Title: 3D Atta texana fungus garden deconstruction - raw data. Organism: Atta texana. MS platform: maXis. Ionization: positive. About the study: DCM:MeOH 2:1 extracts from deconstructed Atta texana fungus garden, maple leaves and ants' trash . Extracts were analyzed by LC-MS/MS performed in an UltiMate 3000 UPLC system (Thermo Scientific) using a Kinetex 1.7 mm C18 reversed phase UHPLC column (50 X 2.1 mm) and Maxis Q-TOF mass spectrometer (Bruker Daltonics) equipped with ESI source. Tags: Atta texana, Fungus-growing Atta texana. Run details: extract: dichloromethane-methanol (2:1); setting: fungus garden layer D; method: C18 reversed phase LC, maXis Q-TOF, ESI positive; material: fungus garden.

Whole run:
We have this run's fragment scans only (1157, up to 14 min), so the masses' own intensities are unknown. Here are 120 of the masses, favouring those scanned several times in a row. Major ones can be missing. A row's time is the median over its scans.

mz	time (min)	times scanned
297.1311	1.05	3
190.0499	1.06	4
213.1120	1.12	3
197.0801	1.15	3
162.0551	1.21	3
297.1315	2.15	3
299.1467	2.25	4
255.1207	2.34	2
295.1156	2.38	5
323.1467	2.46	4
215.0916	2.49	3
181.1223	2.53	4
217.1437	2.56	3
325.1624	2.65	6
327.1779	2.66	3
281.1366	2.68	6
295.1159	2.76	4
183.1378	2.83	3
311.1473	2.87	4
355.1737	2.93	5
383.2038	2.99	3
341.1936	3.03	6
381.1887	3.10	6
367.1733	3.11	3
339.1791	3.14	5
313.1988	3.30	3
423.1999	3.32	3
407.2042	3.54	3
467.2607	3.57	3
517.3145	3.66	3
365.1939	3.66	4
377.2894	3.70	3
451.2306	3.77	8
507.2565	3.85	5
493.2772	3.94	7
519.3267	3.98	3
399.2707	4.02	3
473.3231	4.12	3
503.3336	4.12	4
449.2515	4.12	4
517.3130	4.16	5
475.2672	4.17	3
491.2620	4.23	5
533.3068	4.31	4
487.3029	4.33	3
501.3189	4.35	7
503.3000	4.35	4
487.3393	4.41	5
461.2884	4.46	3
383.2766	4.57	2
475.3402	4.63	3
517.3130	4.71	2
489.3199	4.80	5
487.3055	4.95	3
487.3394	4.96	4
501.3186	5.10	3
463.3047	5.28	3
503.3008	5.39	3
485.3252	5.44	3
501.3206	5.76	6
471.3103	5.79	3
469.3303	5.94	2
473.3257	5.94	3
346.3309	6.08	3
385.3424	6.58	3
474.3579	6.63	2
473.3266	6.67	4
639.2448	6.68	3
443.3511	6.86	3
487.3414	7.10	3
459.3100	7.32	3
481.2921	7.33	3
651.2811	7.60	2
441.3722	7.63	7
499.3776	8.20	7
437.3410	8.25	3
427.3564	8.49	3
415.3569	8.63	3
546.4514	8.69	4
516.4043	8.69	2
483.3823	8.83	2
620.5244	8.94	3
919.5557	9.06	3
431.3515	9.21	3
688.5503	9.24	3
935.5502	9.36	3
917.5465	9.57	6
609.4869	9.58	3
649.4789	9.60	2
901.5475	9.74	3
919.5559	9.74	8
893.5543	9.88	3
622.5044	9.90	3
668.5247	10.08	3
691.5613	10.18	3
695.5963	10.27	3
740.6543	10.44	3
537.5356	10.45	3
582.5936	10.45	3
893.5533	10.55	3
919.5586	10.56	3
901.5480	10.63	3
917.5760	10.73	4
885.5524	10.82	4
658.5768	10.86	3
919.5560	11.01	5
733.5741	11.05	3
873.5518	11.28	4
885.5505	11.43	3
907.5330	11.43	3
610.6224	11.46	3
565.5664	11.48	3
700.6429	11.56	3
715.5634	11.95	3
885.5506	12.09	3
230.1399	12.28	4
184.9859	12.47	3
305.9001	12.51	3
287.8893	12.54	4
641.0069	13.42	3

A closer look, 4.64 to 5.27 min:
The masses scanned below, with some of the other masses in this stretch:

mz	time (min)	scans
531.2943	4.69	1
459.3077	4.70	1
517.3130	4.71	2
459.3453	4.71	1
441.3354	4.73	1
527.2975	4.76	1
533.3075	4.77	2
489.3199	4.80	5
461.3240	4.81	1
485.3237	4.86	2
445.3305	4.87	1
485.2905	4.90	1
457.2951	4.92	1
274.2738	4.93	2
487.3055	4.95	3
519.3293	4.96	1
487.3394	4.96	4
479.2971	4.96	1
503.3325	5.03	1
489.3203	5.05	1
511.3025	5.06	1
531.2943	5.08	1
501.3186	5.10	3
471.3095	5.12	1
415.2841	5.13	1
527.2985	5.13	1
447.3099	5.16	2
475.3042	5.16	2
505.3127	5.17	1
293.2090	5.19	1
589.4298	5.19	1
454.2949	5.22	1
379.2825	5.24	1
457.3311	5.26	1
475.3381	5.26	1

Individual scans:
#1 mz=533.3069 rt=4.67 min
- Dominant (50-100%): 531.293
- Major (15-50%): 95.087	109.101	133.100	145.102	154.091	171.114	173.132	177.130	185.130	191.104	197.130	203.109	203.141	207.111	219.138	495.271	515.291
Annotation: Ion formula probably C28H46NaO8+.

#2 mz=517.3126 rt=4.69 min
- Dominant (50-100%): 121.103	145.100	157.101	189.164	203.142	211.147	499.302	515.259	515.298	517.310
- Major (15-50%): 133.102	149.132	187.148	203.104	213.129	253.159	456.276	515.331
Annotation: Ion formula probably C28H46NaO7+.
Peak formulas, by exact mass: 149.132 = C11H17+; 157.101 = C12H13+; 187.148 = C14H19+; 189.164 = C14H21+; 203.104 = C11H16NaO2+; 203.142 = C14H19O+; 211.147 = C16H19+; 253.159 = C18H21O+; 499.302 = C28H44NaO6+; 517.310 = C28H46NaO7+ precursor

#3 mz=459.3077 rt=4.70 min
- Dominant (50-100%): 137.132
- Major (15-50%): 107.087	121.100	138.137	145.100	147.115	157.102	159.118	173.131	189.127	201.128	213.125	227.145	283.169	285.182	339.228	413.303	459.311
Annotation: Neutral losses: CH2O2 to 413.303. Fragments with one fitting formula: 157.102 C12H13+, 137.132 C10H17+.

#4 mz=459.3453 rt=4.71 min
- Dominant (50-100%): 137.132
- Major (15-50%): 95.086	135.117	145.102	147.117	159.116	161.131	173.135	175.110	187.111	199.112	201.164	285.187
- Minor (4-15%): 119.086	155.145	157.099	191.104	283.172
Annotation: Ion formula probably C29H47O4+.
Peak formulas, by exact mass: 95.086 = C7H11+; 119.086 = C9H11+; 137.132 = C10H17+; 159.116 = C12H15+; 187.111 = C13H15O+; 199.112 = C14H15O+; 201.164 = C15H21+

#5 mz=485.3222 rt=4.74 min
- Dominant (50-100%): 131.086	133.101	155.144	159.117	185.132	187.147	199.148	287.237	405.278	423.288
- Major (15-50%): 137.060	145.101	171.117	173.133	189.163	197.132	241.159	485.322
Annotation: Fragments with one fitting formula: 173.133 C13H17+, 171.117 C13H15+, 159.117 C12H15+, 137.060 C8H9O2+, 131.086 C10H11+.

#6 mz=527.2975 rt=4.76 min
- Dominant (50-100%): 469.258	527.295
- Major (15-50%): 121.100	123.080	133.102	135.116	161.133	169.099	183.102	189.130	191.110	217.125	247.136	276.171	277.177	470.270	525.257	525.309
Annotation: Ion formula probably C29H44NaO7+.

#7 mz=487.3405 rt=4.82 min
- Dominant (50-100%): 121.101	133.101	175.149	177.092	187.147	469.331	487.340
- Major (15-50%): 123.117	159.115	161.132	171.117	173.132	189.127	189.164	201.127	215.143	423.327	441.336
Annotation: Likely formula C30H46O5 ([M+H]+, ion C30H47O5+).
Peak formulas, by exact mass: 123.117 = C9H15+; 161.132 = C12H17+; 171.117 = C13H15+; 173.132 = C13H17+; 175.149 = C13H19+; 189.127 = C13H17O+; 189.164 = C14H21+; 201.127 = C14H17O+; 215.143 = C15H19O+; 423.327 = C29H43O2+; 441.336 = C29H45O3+; 469.331 = C30H45O4+; 487.340 = C30H47O5+ precursor

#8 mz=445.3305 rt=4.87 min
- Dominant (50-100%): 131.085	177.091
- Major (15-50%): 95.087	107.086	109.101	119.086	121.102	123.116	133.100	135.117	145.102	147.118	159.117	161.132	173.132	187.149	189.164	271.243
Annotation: [M+H]+ of C28H44O4; probably CCC=CCC=CCC=CCC=CCC=CCCCC(=O)OC(CCCCC)CC(=O)O or a near isomer.
Peak formulas, by exact mass: 107.086 = C8H11+; 109.101 = C8H13+; 119.086 = C9H11+; 123.116 = C9H15+; 131.085 = C10H11+; 159.117 = C12H15+; 161.132 = C12H17+; 173.132 = C13H17+; 177.091 = C11H13O2+; 187.149 = C14H19+; 189.164 = C14H21+; 271.243 = C20H31+
Candidates for C28H44O4 [M+H]+, with the chance of each: CCC=CCC=CCC=CCC=CCC=CCCCC(=O)OC(CCCCC)CC(=O)O 0.14; CCC=CCC=CCC=CCC=CCC=CCCCCCC(=O)OC(CCC)CC(=O)O 0.13; none of these 0.73

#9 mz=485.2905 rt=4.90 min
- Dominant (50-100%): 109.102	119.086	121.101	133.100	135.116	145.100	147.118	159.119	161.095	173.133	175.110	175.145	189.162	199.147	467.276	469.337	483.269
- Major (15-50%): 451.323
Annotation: Ion formula probably C29H41O6+.

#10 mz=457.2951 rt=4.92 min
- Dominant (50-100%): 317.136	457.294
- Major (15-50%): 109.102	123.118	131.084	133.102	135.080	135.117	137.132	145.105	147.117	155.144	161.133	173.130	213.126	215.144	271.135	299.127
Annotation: Ion formula probably C28H41O5+.

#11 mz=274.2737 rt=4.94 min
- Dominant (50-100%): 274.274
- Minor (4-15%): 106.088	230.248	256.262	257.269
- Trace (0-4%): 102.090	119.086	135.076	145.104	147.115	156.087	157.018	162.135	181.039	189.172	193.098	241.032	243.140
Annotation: The ion is C16H36NO2+.

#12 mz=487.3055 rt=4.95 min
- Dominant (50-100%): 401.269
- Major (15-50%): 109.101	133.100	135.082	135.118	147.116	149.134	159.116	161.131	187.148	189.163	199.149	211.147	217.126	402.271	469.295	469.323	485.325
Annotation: The ion is C29H43O6+.

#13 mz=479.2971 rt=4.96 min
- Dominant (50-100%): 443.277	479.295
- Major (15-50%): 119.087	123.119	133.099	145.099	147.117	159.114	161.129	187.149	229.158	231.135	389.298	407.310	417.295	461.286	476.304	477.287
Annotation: Ion formula probably C25H44NaO7+.
Peak formulas, by exact mass: 187.149 = C14H19+; 229.158 = C16H21O+; 231.135 = C13H20NaO2+; 461.286 = C25H42NaO6+; 479.295 = C25H44NaO7+ precursor

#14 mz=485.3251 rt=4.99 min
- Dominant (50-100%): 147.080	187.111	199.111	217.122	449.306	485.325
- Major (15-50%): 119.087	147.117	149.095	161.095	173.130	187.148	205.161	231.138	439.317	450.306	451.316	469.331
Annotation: Likely formula C30H44O5 ([M+H]+, ion C30H45O5+).
Peak formulas, by exact mass: 147.080 = C10H11O+; 187.111 = C13H15O+; 187.148 = C14H19+; 199.111 = C14H15O+; 217.122 = C14H17O2+; 231.138 = C15H19O2+; 449.306 = C30H41O3+; 485.325 = C30H45O5+ precursor

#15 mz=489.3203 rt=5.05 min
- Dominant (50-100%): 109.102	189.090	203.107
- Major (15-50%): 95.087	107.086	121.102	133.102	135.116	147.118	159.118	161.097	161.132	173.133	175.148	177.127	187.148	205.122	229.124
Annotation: Ion formula probably C29H45O6+.
Peak formulas, by exact mass: 107.086 = C8H11+; 159.118 = C12H15+; 161.097 = C11H13O+; 161.132 = C12H17+; 175.148 = C13H19+; 177.127 = C12H17O+; 187.148 = C14H19+; 189.090 = C12H13O2+; 203.107 = C13H15O2+; 205.122 = C13H17O2+
Candidates for C29H44O6 [M+H]+, with the chance of each: CC1(C)CCC2(C(=O)O)CCC3=C(CCC4C3(C)CCC3C4(C)CC(O)C(O)C3(C)C(=O)O)C2C1 0.19; antcin K, C=C(CCC(C)C1CCC2C3=C(C(=O)CC21C)C1(C)CCC(O)C(C)(O)C1CC3O)C(C)C(=O)O 0.03; none of these 0.78

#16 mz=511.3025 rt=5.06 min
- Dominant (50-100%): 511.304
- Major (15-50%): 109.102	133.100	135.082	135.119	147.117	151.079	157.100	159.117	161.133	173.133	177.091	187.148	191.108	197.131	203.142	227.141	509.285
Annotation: Ion formula probably C29H44NaO6+.

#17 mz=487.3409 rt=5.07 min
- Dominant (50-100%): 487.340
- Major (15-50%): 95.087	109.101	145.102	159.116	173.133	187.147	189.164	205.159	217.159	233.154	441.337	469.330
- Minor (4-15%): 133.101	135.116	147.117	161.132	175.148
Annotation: The ion is C30H47O5+. Likely class: Prenol lipids.
Peak formulas, by exact mass: 109.101 = C8H13+; 159.116 = C12H15+; 161.132 = C12H17+; 173.133 = C13H17+; 175.148 = C13H19+; 189.164 = C14H21+; 205.159 = C14H21O+; 217.159 = C15H21O+; 233.154 = C15H21O2+; 441.337 = C29H45O3+; 469.330 = C30H45O4+; 487.340 = C30H47O5+ precursor

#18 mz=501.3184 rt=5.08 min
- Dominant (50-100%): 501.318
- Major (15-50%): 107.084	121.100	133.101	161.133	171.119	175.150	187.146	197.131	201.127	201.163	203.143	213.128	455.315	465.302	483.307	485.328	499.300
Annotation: Ion formula probably C30H45O6+. A better scan would help confirm this.

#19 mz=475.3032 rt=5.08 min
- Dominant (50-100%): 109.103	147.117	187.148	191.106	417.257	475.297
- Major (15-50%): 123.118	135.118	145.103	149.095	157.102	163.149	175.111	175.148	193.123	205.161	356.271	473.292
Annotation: Fragments with one fitting formula: 163.149 C12H19+, 157.102 C12H13+.

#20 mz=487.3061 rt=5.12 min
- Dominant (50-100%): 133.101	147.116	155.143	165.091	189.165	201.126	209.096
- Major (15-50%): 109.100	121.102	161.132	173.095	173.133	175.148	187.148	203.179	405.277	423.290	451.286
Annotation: Ion formula probably C29H43O6+. A better scan would help confirm this.
Peak formulas, by exact mass: 109.100 = C8H13+; 155.143 = C10H19O+; 161.132 = C12H17+; 165.091 = C10H13O2+; 173.095 = C12H13O+; 173.133 = C13H17+; 175.148 = C13H19+; 187.148 = C14H19+; 201.126 = C14H17O+; 203.179 = C15H23+; 209.096 = C15H13O+; 405.277 = C28H37O2+; 423.290 = C28H39O3+; 451.286 = C29H39O4+

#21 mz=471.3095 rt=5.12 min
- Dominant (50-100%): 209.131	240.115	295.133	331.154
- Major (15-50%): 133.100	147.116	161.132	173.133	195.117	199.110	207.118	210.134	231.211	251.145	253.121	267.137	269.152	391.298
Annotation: The ion is C29H43O5+. A better scan would help confirm this.
Peak formulas, by exact mass: 161.132 = C12H17+; 195.117 = C15H15+; 207.118 = C16H15+; 209.131 = C16H17+; 231.211 = C17H27+; 240.115 = C16H16O2+•; 267.137 = C18H19O2+; 269.152 = C18H21O2+; 331.154 = C19H23O5+; 391.298 = C28H39O+

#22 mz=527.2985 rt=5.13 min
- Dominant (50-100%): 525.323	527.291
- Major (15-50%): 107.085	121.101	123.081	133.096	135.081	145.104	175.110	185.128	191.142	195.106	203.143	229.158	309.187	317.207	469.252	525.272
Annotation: Fragments with one fitting formula: 135.081 C9H11O+, 107.085 C8H11+.

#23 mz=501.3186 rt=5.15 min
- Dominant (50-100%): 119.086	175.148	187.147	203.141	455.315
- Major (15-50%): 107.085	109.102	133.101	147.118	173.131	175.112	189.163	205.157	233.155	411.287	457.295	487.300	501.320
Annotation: The ion is C30H45O6+. A better scan would help confirm this.
Peak formulas, by exact mass: 107.085 = C8H11+; 109.102 = C8H13+; 119.086 = C9H11+; 175.112 = C12H15O+; 175.148 = C13H19+; 455.315 = C29H43O4+; 457.295 = C28H41O5+; 501.320 = C30H45O6+ precursor

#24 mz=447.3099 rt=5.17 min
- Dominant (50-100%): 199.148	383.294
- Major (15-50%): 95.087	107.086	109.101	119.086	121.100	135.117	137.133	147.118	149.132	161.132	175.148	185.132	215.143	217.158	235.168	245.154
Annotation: The ion is C27H43O5+.
Peak formulas, by exact mass: 107.086 = C8H11+; 109.101 = C8H13+; 119.086 = C9H11+; 137.133 = C10H17+; 149.132 = C11H17+; 161.132 = C12H17+; 175.148 = C13H19+; 185.132 = C14H17+; 199.148 = C15H19+; 215.143 = C15H19O+; 217.158 = C15H21O+; 235.168 = C15H23O2+; 245.154 = C16H21O2+; 383.294 = C26H39O2+

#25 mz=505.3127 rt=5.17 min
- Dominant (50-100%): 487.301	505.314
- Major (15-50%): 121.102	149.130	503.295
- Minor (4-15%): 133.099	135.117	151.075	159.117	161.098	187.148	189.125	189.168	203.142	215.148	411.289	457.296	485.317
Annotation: Ion formula probably C27H46NaO7+.

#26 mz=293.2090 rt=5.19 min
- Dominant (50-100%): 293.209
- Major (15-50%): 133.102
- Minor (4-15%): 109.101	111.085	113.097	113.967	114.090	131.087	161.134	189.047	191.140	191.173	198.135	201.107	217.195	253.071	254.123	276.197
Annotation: The ion is C18H29O3+. A better scan would help confirm this.

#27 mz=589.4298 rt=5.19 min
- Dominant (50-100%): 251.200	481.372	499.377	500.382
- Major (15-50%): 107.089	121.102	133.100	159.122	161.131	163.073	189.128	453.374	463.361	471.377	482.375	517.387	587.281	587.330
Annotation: Ion formula probably C32H61O9+.

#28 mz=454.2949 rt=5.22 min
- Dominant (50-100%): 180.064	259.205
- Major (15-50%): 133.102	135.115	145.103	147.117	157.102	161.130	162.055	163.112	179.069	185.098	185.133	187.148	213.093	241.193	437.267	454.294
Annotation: Ion formula probably C28H40NO4+. A better scan would help confirm this.

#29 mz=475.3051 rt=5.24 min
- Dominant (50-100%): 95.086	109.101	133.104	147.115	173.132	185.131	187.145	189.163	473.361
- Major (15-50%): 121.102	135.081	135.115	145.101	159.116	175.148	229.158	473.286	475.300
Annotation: Ion formula probably C28H43O6+.

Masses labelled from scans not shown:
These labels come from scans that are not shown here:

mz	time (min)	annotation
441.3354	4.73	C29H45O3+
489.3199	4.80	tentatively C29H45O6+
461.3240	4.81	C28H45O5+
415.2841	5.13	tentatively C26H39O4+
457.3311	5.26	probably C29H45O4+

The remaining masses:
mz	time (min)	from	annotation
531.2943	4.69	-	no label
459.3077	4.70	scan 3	no label
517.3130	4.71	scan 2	tentatively C28H46NaO7+
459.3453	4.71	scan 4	tentatively C29H47O4+
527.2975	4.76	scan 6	tentatively C29H44NaO7+
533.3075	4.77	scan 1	tentatively C28H46NaO8+
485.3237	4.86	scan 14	probably C30H44O5 [M+H]+
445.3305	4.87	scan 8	likely CCC=CCC=CCC=CCC=CCC=CCCCC(=O)OC(CCCCC)CC(=O)O or an isomer, C28H44O4 [M+H]+
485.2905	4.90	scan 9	tentatively C29H41O6+
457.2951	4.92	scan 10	tentatively C28H41O5+
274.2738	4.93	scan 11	probably C16H36NO2+
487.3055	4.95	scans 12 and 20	probably C29H43O6+
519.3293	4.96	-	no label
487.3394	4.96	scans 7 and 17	probably C30H46O5 [M+H]+
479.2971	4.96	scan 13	tentatively C25H44NaO7+
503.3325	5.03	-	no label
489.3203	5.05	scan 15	tentatively C29H45O6+
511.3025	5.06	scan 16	tentatively C29H44NaO6+
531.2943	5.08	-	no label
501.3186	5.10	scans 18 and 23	tentatively C30H45O6+
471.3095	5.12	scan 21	probably C29H43O5+
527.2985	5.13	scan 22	no label
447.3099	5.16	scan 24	C27H43O5+
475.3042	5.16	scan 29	tentatively C28H43O6+
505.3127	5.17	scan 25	tentatively C27H46NaO7+
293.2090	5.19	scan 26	probably C18H29O3+
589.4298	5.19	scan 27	tentatively C32H61O9+
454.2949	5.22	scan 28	tentatively C28H40NO4+
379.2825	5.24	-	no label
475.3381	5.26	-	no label